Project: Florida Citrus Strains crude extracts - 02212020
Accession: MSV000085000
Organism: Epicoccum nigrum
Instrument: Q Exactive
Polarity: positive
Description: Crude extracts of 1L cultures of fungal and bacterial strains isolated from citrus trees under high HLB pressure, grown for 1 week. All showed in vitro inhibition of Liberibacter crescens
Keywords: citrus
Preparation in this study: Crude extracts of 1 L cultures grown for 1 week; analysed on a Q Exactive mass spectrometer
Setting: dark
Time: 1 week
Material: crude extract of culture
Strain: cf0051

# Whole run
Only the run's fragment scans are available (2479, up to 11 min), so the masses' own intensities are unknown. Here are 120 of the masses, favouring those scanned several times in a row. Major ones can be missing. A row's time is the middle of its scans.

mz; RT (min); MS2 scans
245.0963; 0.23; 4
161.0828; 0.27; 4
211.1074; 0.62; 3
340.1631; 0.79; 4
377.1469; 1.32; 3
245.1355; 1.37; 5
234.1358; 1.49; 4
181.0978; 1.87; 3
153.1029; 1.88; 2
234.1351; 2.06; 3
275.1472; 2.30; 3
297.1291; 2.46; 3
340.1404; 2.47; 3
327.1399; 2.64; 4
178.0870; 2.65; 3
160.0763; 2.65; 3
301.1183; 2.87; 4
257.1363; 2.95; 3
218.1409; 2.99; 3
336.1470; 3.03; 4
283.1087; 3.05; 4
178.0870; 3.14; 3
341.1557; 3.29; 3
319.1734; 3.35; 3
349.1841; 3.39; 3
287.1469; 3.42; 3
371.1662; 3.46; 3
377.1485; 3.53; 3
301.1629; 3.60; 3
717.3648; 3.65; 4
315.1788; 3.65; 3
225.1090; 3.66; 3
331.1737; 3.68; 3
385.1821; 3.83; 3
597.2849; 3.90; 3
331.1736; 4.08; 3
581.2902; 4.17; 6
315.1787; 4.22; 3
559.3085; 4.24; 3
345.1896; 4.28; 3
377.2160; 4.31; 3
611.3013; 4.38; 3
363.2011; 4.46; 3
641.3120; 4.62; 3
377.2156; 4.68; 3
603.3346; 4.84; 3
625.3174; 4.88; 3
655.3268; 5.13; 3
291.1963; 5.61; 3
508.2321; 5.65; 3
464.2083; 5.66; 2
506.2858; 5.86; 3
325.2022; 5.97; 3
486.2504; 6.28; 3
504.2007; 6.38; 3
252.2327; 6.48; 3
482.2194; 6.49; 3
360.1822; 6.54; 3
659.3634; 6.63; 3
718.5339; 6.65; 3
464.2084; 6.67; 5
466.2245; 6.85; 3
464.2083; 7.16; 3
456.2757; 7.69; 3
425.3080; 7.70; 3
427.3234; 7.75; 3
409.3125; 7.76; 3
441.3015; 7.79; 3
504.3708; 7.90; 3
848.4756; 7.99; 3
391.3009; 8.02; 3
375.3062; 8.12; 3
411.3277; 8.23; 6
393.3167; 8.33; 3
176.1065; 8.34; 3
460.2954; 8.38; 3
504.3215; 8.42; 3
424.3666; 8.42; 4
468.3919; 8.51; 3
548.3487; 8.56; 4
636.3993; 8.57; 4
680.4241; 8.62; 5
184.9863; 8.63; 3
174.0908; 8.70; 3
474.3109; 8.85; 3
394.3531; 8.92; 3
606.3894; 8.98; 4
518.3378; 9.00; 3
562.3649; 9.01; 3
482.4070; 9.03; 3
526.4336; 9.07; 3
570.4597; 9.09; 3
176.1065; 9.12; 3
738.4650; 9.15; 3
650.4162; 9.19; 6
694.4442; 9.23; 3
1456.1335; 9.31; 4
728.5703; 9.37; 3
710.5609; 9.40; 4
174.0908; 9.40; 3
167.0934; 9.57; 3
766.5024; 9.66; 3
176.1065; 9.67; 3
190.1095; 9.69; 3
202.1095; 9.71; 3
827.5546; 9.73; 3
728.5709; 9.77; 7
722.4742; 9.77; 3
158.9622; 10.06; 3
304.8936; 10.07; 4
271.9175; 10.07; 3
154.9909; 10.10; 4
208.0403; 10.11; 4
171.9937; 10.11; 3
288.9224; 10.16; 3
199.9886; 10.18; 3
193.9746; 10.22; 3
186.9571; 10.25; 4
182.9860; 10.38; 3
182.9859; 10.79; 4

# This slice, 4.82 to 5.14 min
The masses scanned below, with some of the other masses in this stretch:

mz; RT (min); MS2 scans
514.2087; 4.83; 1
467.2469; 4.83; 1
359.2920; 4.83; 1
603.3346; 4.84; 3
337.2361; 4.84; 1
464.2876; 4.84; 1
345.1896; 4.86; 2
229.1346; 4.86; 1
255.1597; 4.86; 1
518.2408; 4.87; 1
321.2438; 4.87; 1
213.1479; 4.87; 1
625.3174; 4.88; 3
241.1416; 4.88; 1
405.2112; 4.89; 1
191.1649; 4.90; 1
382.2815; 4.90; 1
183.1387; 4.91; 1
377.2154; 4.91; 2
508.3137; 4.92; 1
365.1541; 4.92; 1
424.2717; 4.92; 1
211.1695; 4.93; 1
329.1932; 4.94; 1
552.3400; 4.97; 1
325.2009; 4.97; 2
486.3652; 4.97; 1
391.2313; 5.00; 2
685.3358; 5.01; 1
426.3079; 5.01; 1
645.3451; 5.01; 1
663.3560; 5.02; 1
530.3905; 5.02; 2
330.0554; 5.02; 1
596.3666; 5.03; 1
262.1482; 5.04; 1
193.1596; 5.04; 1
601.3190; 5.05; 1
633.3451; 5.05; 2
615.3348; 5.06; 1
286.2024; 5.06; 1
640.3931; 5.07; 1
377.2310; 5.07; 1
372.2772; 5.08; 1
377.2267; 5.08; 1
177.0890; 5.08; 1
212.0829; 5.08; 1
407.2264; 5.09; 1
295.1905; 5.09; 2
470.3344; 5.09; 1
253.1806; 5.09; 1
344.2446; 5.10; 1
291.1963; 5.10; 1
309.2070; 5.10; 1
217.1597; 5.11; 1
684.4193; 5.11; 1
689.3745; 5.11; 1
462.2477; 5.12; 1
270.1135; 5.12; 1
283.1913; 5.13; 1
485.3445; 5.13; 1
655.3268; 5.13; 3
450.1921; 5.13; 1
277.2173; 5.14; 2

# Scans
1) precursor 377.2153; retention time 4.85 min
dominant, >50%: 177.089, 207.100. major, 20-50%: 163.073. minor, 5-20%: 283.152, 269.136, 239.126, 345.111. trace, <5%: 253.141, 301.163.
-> Level 2: C14H28N6O6 | [M+H]+ | COCN(CO)c1nc(N(COC)COC)nc(N(COC)COC)n1.
Assigned peaks:
239.126: C8H19N2O6+
253.141: C9H21N2O6+
283.152: C11H19N6O3+
301.163: C11H21N6O4+ (loss of C3H8O2)

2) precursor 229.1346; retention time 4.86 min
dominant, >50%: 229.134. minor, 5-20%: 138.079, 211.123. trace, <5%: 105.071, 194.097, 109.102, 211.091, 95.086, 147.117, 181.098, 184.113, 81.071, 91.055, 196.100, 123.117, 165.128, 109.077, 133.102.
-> Ion C14H17N2O+, likely [M+H]+ of C14H16N2O; structure open.
Assigned peaks:
81.071: C6H9+
91.055: C7H7+
95.086: C7H11+
105.071: C8H9+
109.077: C6H9N2+
109.102: C8H13+
133.102: C10H13+ (loss of C4H4N2O)
138.079: C7H10N2O+•
147.117: C11H15+ (loss of C3H2N2O)
184.113: C13H14N+ (loss of CH3NO)
194.097: C14H12N+ (loss of H2O + NH3)
211.123: C14H15N2+ (loss of H2O)
229.134: C14H17N2O+ (precursor)

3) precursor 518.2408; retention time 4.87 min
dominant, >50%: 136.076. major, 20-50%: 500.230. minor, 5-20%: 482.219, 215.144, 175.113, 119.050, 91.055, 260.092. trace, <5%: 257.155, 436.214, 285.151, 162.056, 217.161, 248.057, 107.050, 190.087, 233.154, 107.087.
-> Ion formula probably C27H36NO9+.
Assigned peaks:
91.055: C7H7+
119.050: C8H7O+
136.076: C8H10NO+
162.056: C9H8NO2+
175.113: C12H15O+
215.144: C15H19O+
217.161: C15H21O+
257.155: C17H21O2+
260.092: C14H14NO4+
285.151: C18H21O3+
436.214: C26H30NO5+
482.219: C27H32NO7+ (loss of 2 H2O)
500.230: C27H34NO8+ (loss of H2O)

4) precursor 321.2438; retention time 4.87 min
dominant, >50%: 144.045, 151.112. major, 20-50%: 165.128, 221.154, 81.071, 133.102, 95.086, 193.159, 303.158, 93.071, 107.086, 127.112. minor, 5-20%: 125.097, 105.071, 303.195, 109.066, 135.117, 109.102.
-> Ion C20H33O3+, likely [M+H]+ of C20H32O3; structure open.
Assigned peaks:
81.071: C6H9+
93.071: C7H9+
95.086: C7H11+
105.071: C8H9+
107.086: C8H11+
109.066: C7H9O+
109.102: C8H13+
125.097: C8H13O+
127.112: C8H15O+
133.102: C10H13+
135.117: C10H15+
151.112: C10H15O+
165.128: C11H17O+
193.159: C13H21O+
221.154: C14H21O2+
Structure candidates for C20H32O3 [M+H]+, most likely first:
CC1(C(=O)O)CCCC2(C)C3CCC4CC3(CCC12)CC4CO, p=0.06
Isocupressic acid, C=C1CCC2C(C)(C(=O)O)CCCC2(C)C1CCC(C)=CCO, p=0.04
CC1(O)CC23CCC4C(C)(C(=O)O)CCCC4(C)C2CCC1C3, p=0.03
other, p=0.87

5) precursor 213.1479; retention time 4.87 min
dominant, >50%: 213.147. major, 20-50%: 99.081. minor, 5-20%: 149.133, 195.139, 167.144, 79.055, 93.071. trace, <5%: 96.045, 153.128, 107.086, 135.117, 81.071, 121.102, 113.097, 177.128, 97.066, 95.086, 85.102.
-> Precursor loses H2O to 195.139, CH2O2 to 167.144, C2H4O2 to 153.128, CH2O2 + H2O to 149.133. Low-mass fragments fit 153.128 C10H17O+, 149.133 C11H17+, 135.117 C10H15+, 121.102 C9H13+, 113.097 C7H13O+, 107.086 C8H11+, 99.081 C6H11O+, 97.066 C6H9O+, 95.086 C7H11+, 93.071 C7H9+, 85.102 C6H13+, 81.071 C6H9+, 79.055 C6H7+. Formula: undetermined. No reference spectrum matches.

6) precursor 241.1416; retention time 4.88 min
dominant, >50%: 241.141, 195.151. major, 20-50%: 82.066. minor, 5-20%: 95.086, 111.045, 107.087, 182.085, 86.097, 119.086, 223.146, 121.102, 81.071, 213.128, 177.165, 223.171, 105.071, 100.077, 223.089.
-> Low-mass fragments fit 86.097 C5H12N+, 82.066 C5H8N+. Commonly read as 86.097 (leucine or isoleucine immonium), though other structures fit. Formula: undetermined. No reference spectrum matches.

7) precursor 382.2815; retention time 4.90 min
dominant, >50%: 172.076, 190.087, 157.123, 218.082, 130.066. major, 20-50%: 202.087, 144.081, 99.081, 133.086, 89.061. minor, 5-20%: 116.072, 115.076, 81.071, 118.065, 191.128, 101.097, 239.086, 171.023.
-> Ion formula probably C18H40NO7+.
Assigned peaks:
81.071: C6H9+
89.061: C4H9O2+
99.081: C6H11O+
101.097: C6H13O+
115.076: C6H11O2+
116.072: C5H10NO2+
118.065: C8H8N+
130.066: C9H8N+
133.086: C6H13O3+
144.081: C10H10N+
157.123: C9H17O2+
191.128: C9H19O4+

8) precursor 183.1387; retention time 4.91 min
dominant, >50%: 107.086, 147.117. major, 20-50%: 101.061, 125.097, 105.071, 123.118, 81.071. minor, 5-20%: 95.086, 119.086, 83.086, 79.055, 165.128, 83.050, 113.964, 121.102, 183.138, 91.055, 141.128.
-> Ion C11H19O2+, likely [M+H]+ of C11H18O2; structure open.
Assigned peaks:
79.055: C6H7+
81.071: C6H9+
83.050: C5H7O+
83.086: C6H11+
91.055: C7H7+
95.086: C7H11+ (loss of C4H8O2)
101.061: C5H9O2+ (loss of C6H10)
105.071: C8H9+
107.086: C8H11+ (loss of C3H8O2)
119.086: C9H11+
121.102: C9H13+ (loss of C2H6O2)
123.118: C9H15+ (loss of C2H4O2)
125.097: C8H13O+ (loss of C3H6O)
141.128: C9H17O+ (loss of C2H2O)
147.117: C11H15+ (loss of 2 H2O)
165.128: C11H17O+ (loss of H2O)
183.138: C11H19O2+ (precursor)

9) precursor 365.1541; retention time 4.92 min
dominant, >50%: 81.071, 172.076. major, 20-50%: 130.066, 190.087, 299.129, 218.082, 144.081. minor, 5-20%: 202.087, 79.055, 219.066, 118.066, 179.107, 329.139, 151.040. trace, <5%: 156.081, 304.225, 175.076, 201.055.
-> Candidate ion formulas, none certain: C18H25N2O4S+, score 0.60. Top candidate: [M+H]+ of C18H24N2O4S. If C18H25N2O4S+: assigned ions: 299.129 C18H19O4+, 219.066 C12H11O4+, 218.082 C12H12NO3+, 202.087 C12H12NO2+, 190.087 C11H12NO2+, 179.107 C11H15O2+, 172.076 C11H10NO+, 156.081 C11H10N+, 151.040 C8H7O3+, 144.081 C10H10N+, 130.066 C9H8N+, 118.066 C8H8N+, 81.071 C6H9+, 79.055 C6H7+. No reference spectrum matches.

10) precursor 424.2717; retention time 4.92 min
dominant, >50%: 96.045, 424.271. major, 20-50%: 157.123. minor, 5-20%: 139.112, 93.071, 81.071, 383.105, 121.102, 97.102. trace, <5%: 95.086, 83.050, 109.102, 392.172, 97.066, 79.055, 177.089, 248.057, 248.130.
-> Ion formula probably C23H38NO6+. This spectrum alone may not be enough to confirm it.
Assigned peaks:
81.071: C6H9+
93.071: C7H9+
95.086: C7H11+
96.045: C5H6NO+
97.102: C7H13+
121.102: C9H13+
139.112: C9H15O+
157.123: C9H17O2+
424.271: C23H38NO6+ (precursor)

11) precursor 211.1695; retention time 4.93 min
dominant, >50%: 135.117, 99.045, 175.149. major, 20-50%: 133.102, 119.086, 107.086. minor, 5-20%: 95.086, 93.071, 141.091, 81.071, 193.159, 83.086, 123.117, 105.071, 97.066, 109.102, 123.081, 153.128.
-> Ion C13H23O2+, likely [M+H]+ of C13H22O2; structure open.
Assigned peaks:
81.071: C6H9+
83.086: C6H11+
93.071: C7H9+
95.086: C7H11+
97.066: C6H9O+
99.045: C5H7O2+
105.071: C8H9+
107.086: C8H11+
109.102: C8H13+
123.081: C8H11O+ (loss of C5H12O)
123.117: C9H15+ (loss of C4H8O2)
133.102: C10H13+
135.117: C10H15+ (loss of C3H8O2)
141.091: C8H13O2+ (loss of C5H10)
153.128: C10H17O+ (loss of C3H6O)
175.149: C13H19+ (loss of 2 H2O)
193.159: C13H21O+ (loss of H2O)

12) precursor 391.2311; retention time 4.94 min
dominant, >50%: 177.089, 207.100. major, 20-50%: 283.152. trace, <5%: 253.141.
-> [M+H]+, C15H30N6O6, n1c(N(COC)COC)nc(N(COC)COC)nc1N(COC)COC, Hexa(methoxymethyl)melamine [level 2]. Belongs to Organic nitrogen compounds / Organonitrogen compounds.
Assigned peaks:
253.141: C9H21N2O6+

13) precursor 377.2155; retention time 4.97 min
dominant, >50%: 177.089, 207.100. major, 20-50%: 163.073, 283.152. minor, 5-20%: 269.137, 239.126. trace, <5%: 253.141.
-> [M+H]+ of C14H28N6O6; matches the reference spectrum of COCN(CO)c1nc(N(COC)COC)nc(N(COC)COC)n1.
Assigned peaks:
239.126: C8H19N2O6+
253.141: C9H21N2O6+
283.152: C11H19N6O3+

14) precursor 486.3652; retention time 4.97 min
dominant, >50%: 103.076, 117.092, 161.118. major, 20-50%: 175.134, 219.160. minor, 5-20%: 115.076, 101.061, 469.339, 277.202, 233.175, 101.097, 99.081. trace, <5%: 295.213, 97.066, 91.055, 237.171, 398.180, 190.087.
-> Ion C23H52NO9+, likely [M+NH4]+ of C23H48O9; structure open.
Assigned peaks:
99.081: C6H11O+
101.061: C5H9O2+
101.097: C6H13O+
103.076: C5H11O2+
115.076: C6H11O2+
117.092: C6H13O2+
161.118: C8H17O3+
175.134: C9H19O3+
219.160: C11H23O4+
233.175: C12H25O4+
295.213: C14H31O6+
469.339: C23H49O9+ (loss of NH3)

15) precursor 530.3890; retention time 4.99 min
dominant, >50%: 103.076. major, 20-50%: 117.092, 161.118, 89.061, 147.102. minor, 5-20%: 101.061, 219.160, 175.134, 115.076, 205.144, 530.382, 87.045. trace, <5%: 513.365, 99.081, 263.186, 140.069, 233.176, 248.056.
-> Ion C25H56NO10+, likely [M+NH4]+ of C25H52O10; structure open. Likely class: Organooxygen compounds.
Assigned peaks:
87.045: C4H7O2+
89.061: C4H9O2+
99.081: C6H11O+
101.061: C5H9O2+
103.076: C5H11O2+
115.076: C6H11O2+
117.092: C6H13O2+
147.102: C7H15O3+
161.118: C8H17O3+
175.134: C9H19O3+
205.144: C10H21O4+
219.160: C11H23O4+
513.365: C25H53O10+ (loss of NH3)

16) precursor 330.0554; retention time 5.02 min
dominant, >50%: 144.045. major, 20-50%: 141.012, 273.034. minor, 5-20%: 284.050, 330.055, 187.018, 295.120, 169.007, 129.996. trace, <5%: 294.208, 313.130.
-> [M+H]+ of C15H11N3O4S, probably Indolokine A3, O=C(O)CNC(=O)c1csc(C(=O)c2c[nH]c3ccccc23)n1. Likely class: Carboxylic acids and derivatives.
Assigned peaks:
129.996: C4H4NO2S+
141.012: C5H5N2OS+
144.045: C9H6NO+
169.007: C6H5N2O2S+
273.034: C13H9N2O3S+ (loss of C2H3NO)
284.050: C14H10N3O2S+ (loss of CH2O2)
330.055: C15H12N3O4S+ (precursor)
Structure candidates for C15H11N3O4S [M+H]+, most likely first:
Indolokine A3, O=C(O)CNC(=O)c1csc(C(=O)c2c[nH]c3ccccc23)n1, p=0.77
other, p=0.23

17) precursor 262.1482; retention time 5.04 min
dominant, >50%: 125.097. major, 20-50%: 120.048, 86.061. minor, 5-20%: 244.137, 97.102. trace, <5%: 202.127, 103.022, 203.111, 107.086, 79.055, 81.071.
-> Ion C12H24NO3S+, likely [M+H]+ of C12H23NO3S; structure open. Likely class: Fatty Acyls.
Assigned peaks:
86.061: C4H8NO+
97.102: C7H13+
120.048: C4H10NOS+
125.097: C8H13O+
244.137: C12H22NO2S+ (loss of H2O)

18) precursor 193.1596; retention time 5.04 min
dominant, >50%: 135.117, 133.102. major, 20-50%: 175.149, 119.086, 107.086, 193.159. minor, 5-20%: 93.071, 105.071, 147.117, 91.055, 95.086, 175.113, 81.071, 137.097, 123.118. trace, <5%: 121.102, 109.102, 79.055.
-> Ion formula C13H21O+; adduct and structure open.
Assigned peaks:
81.071: C6H9+
91.055: C7H7+
93.071: C7H9+
95.086: C7H11+ (loss of C6H10O)
105.071: C8H9+ (loss of C5H12O)
107.086: C8H11+ (loss of C5H10O)
119.086: C9H11+ (loss of C4H10O)
123.118: C9H15+ (loss of C4H6O)
133.102: C10H13+ (loss of C3H8O)
135.117: C10H15+ (loss of C3H6O)
137.097: C9H13O+ (loss of C4H8)
147.117: C11H15+ (loss of C2H6O)
175.149: C13H19+ (loss of H2O)
193.159: C13H21O+ (precursor)

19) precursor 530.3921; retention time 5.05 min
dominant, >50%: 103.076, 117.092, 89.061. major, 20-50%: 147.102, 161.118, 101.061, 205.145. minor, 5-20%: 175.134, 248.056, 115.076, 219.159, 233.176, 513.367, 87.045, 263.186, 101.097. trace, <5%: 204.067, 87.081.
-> Ion C25H56NO10+, likely [M+NH4]+ of C25H52O10; structure open. Likely class: Organooxygen compounds.
Assigned peaks:
87.045: C4H7O2+
89.061: C4H9O2+
101.061: C5H9O2+
101.097: C6H13O+
103.076: C5H11O2+
115.076: C6H11O2+
117.092: C6H13O2+
147.102: C7H15O3+
161.118: C8H17O3+
175.134: C9H19O3+
205.145: C10H21O4+
219.159: C11H23O4+
233.176: C12H25O4+
263.186: C13H27O5+
513.367: C25H53O10+ (loss of NH3)

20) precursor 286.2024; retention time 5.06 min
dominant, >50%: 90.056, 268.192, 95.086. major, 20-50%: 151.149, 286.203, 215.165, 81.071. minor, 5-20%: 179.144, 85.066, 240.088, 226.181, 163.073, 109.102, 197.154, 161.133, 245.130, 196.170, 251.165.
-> Ion formula C15H28NO4+; adduct and structure open. Likely class: Carboxylic acids and derivatives.
Assigned peaks:
81.071: C6H9+
85.066: C5H9O+
90.056: C3H8NO2+
95.086: C7H11+
109.102: C8H13+
151.149: C11H19+
161.133: C12H17+
179.144: C12H19O+
196.170: C12H22NO+ (loss of C3H6O3)
197.154: C12H21O2+ (loss of C3H7NO2)
215.165: C12H23O3+ (loss of C3H5NO)
226.181: C13H24NO2+ (loss of C2H4O2)
251.165: C15H23O3+ (loss of H2O + NH3)
268.192: C15H26NO3+ (loss of H2O)
286.203: C15H28NO4+ (precursor)

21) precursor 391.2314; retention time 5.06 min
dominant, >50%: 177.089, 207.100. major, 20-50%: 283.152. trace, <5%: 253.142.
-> Hexa(methoxymethyl)melamine, C15H30N6O6, [M+H]+, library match (level 2). SMILES COCN(COC)c1nc(N(COC)COC)nc(N(COC)COC)n1. Belongs to Organic nitrogen compounds / Organonitrogen compounds.
Assigned peaks:
253.142: C9H21N2O6+

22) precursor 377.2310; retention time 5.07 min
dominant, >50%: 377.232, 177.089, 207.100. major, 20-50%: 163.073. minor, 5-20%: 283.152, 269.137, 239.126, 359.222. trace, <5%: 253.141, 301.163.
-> Ion formula probably C20H34NaO5+. This ion alone may not settle the call.
Assigned peaks:
163.073: C8H12NaO2+
177.089: C9H14NaO2+
207.100: C10H16NaO3+
239.126: C11H20NaO4+
269.137: C12H22NaO5+
283.152: C13H24NaO5+ (loss of C7H10)
359.222: C20H32NaO4+ (loss of H2O)
377.232: C20H34NaO5+ (precursor)

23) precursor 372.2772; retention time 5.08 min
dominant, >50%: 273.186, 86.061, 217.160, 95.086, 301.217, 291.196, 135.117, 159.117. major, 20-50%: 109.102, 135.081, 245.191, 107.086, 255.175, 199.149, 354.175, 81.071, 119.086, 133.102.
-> Low-mass fragments fit 159.117 C12H15+, 135.117 C10H15+, 135.081 C9H11O+, 133.102 C10H13+, 119.086 C9H11+, 109.102 C8H13+, 107.086 C8H11+, 95.086 C7H11+, 86.061 C4H8NO+, 81.071 C6H9+. Candidate ion formulas, none certain: C20H38NO5+, score 0.12. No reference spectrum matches.

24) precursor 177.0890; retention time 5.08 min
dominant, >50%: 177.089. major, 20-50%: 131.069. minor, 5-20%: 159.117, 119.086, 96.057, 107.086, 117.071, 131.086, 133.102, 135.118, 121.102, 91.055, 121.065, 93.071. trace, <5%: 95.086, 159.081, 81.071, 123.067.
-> Ion formula C7H9N6+; adduct and structure open. Possibly formed in the source.

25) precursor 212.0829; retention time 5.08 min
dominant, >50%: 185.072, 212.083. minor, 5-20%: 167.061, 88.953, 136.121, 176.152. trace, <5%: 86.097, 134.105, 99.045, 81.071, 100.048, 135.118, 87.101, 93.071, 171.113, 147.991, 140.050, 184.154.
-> Ion C12H10N3O+, likely [M+H]+ of C12H9N3O; structure open. A better scan would help confirm this.
Assigned peaks:
167.061: C11H7N2+ (loss of CH3NO)
185.072: C11H9N2O+ (loss of HCN)
212.083: C12H10N3O+ (precursor)
Structure candidates for C12H9N3O [M+H]+, most likely first:
9H-pyrido[3,4-b]indole-3-carboxamide, NC(=O)c1cc2c(cn1)[nH]c1ccccc12, p=0.17
9H-Pyrido[3,4-b]indole-1-carboxamide, NC(=O)c1nccc2c1[nH]c1ccccc12, p=0.16
other, p=0.67

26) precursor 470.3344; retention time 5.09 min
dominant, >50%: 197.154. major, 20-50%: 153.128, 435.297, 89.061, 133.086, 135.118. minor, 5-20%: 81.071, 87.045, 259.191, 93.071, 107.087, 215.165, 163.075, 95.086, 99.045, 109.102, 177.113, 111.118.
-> Ion C22H48NO9+, likely [M+NH4]+ of C22H44O9; structure open.
Assigned peaks:
81.071: C6H9+
87.045: C4H7O2+
89.061: C4H9O2+
93.071: C7H9+
95.086: C7H11+
99.045: C5H7O2+
107.087: C8H11+
109.102: C8H13+
111.118: C8H15+
133.086: C6H13O3+
135.118: C10H15+
153.128: C10H17O+
163.075: C10H11O2+
177.113: C8H17O4+
197.154: C12H21O2+
215.165: C12H23O3+
435.297: C22H43O8+ (loss of H2O + NH3)
Structure candidates for C22H44O9 [M+NH4]+, most likely first:
O=C(CCCCCCCCCO)OCCOCCOCCOCCOCCOCCO (in silico), p=0.12
other, p=0.88

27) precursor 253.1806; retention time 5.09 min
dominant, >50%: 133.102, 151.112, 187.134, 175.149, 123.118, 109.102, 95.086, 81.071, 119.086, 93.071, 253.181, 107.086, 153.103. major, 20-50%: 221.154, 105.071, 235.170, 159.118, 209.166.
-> Ion formula C15H25O3+; adduct and structure open.
Assigned peaks:
81.071: C6H9+
93.071: C7H9+
95.086: C7H11+
105.071: C8H9+
107.086: C8H11+
109.102: C8H13+
119.086: C9H11+
123.118: C9H15+
133.102: C10H13+
151.112: C10H15O+
159.118: C12H15+
175.149: C13H19+ (loss of C2H6O3)
187.134: C10H19O3+ (loss of C5H6)
221.154: C14H21O2+ (loss of CH4O)
235.170: C15H23O2+ (loss of H2O)
253.181: C15H25O3+ (precursor)

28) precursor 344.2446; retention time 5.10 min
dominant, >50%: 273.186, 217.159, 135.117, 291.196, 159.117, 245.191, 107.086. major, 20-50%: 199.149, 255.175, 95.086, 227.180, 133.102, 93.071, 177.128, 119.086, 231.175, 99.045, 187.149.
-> Ion formula C18H34NO5+; adduct and structure open.
Assigned peaks:
93.071: C7H9+
95.086: C7H11+
99.045: C5H7O2+
107.086: C8H11+
119.086: C9H11+
133.102: C10H13+
135.117: C10H15+
159.117: C12H15+
177.128: C12H17O+
187.149: C14H19+
199.149: C15H19+
217.159: C15H21O+
227.180: C17H23+
231.175: C16H23O+
245.191: C17H25O+
255.175: C18H23O+
273.186: C18H25O2+
291.196: C18H27O3+ (loss of 2 H2O + NH3)

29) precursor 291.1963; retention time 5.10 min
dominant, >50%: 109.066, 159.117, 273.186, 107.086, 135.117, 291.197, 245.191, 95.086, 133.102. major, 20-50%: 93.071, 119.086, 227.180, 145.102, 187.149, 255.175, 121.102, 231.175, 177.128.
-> Ion formula C18H27O3+; adduct and structure open.
Assigned peaks:
93.071: C7H9+
95.086: C7H11+
107.086: C8H11+
109.066: C7H9O+
119.086: C9H11+
121.102: C9H13+
133.102: C10H13+
135.117: C10H15+
145.102: C11H13+
159.117: C12H15+
177.128: C12H17O+
187.149: C14H19+
227.180: C17H23+ (loss of CH2O2 + H2O)
231.175: C16H23O+ (loss of C2H4O2)
245.191: C17H25O+ (loss of CH2O2)
255.175: C18H23O+ (loss of 2 H2O)
273.186: C18H25O2+ (loss of H2O)
291.197: C18H27O3+ (precursor)

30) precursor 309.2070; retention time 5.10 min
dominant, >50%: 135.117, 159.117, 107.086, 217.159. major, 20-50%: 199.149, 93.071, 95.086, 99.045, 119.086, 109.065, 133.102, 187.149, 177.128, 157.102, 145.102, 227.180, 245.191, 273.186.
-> Ion formula C18H29O4+; adduct and structure open.
Assigned peaks:
93.071: C7H9+
95.086: C7H11+
99.045: C5H7O2+
107.086: C8H11+
109.065: C7H9O+
119.086: C9H11+
133.102: C10H13+
135.117: C10H15+
145.102: C11H13+
157.102: C12H13+
159.117: C12H15+
177.128: C12H17O+
187.149: C14H19+
199.149: C15H19+
217.159: C15H21O+ (loss of C3H8O3)
227.180: C17H23+
245.191: C17H25O+ (loss of CH2O2 + H2O)
273.186: C18H25O2+ (loss of 2 H2O)

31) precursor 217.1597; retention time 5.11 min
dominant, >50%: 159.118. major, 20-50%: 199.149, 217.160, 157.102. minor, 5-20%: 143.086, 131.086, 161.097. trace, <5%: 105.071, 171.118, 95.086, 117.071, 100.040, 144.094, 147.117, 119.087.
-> Ion formula C15H21O+; adduct and structure open.
Assigned peaks:
131.086: C10H11+ (loss of C5H10O)
143.086: C11H11+ (loss of C4H10O)
157.102: C12H13+ (loss of C3H8O)
159.118: C12H15+ (loss of C3H6O)
161.097: C11H13O+ (loss of C4H8)
199.149: C15H19+ (loss of H2O)
217.160: C15H21O+ (precursor)

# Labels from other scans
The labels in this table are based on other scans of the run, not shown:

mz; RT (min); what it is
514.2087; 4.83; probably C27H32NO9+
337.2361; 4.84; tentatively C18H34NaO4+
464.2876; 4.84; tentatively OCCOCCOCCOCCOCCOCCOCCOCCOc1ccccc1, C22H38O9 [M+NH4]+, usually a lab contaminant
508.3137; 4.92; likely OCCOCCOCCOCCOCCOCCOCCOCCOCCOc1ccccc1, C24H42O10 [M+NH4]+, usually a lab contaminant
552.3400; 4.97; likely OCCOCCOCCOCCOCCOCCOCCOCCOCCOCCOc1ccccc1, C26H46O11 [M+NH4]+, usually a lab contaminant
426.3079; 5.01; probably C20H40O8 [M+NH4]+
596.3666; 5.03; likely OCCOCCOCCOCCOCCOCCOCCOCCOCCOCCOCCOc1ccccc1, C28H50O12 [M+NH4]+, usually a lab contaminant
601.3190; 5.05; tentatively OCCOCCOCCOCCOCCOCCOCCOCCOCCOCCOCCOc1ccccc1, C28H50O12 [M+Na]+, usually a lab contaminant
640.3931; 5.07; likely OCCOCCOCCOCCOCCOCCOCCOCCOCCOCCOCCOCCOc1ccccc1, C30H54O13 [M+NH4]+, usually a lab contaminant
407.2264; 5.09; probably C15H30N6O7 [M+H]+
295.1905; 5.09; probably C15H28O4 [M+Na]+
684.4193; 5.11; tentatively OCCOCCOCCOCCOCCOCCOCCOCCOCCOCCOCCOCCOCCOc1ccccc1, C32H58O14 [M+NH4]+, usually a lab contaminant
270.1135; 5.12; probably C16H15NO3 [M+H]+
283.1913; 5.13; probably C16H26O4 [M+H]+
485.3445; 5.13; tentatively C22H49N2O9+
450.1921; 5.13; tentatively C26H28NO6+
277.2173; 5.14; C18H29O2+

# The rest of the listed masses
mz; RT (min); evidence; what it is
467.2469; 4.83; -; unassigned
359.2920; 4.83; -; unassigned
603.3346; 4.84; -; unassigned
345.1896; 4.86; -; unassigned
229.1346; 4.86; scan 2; probably C14H16N2O [M+H]+
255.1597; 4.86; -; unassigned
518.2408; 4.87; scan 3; tentatively C27H36NO9+
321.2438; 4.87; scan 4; probably C20H32O3 [M+H]+
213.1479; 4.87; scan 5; unassigned
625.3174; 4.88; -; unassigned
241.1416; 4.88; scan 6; unassigned
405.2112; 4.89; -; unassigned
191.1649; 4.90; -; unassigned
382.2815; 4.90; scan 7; tentatively C18H40NO7+
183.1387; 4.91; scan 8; probably C11H18O2 [M+H]+
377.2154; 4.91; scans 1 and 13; putatively COCN(CO)c1nc(N(COC)COC)nc(N(COC)COC)n1, C14H28N6O6 [M+H]+, usually a lab contaminant
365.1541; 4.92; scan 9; unassigned
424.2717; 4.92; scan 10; tentatively C23H38NO6+
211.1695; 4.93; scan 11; probably C13H22O2 [M+H]+
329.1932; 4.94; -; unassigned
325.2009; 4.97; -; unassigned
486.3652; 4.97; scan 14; probably C23H48O9 [M+NH4]+
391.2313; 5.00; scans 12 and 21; putatively Hexa(methoxymethyl)melamine, C15H30N6O6 [M+H]+, usually a lab contaminant
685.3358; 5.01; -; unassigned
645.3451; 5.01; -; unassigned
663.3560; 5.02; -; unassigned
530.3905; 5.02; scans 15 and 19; probably C25H52O10 [M+NH4]+
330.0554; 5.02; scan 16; likely Indolokine A3, C15H11N3O4S [M+H]+
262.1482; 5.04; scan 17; probably C12H23NO3S [M+H]+
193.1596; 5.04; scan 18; C13H21O+
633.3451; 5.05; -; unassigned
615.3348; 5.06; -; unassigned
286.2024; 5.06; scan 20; C15H28NO4+
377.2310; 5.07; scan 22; tentatively C20H34NaO5+
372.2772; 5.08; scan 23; unassigned
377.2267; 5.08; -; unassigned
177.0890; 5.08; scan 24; probably C7H9N6+
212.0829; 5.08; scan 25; probably C12H9N3O [M+H]+
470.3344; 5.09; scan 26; probably C22H44O9 [M+NH4]+
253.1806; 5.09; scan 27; C15H25O3+
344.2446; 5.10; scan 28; C18H34NO5+
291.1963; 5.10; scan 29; C18H27O3+
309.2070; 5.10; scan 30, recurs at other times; C18H29O4+ (perhaps background, or a peak's tail)
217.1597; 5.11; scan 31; C15H21O+
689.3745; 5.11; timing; probably [M+Na]+ of the molecule that gives 684.4193 (C32H58O14), usually a lab contaminant
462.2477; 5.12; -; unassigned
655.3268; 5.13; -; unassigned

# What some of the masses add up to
- At 5.11 min, 2 masses probably come from one molecule, tentatively OCCOCCOCCOCCOCCOCCOCCOCCOCCOCCOCCOCCOCCOc1ccccc1 (C32H58O14), usually a lab contaminant: 684.4193 [M+NH4]+ and 689.3745 [M+Na]+.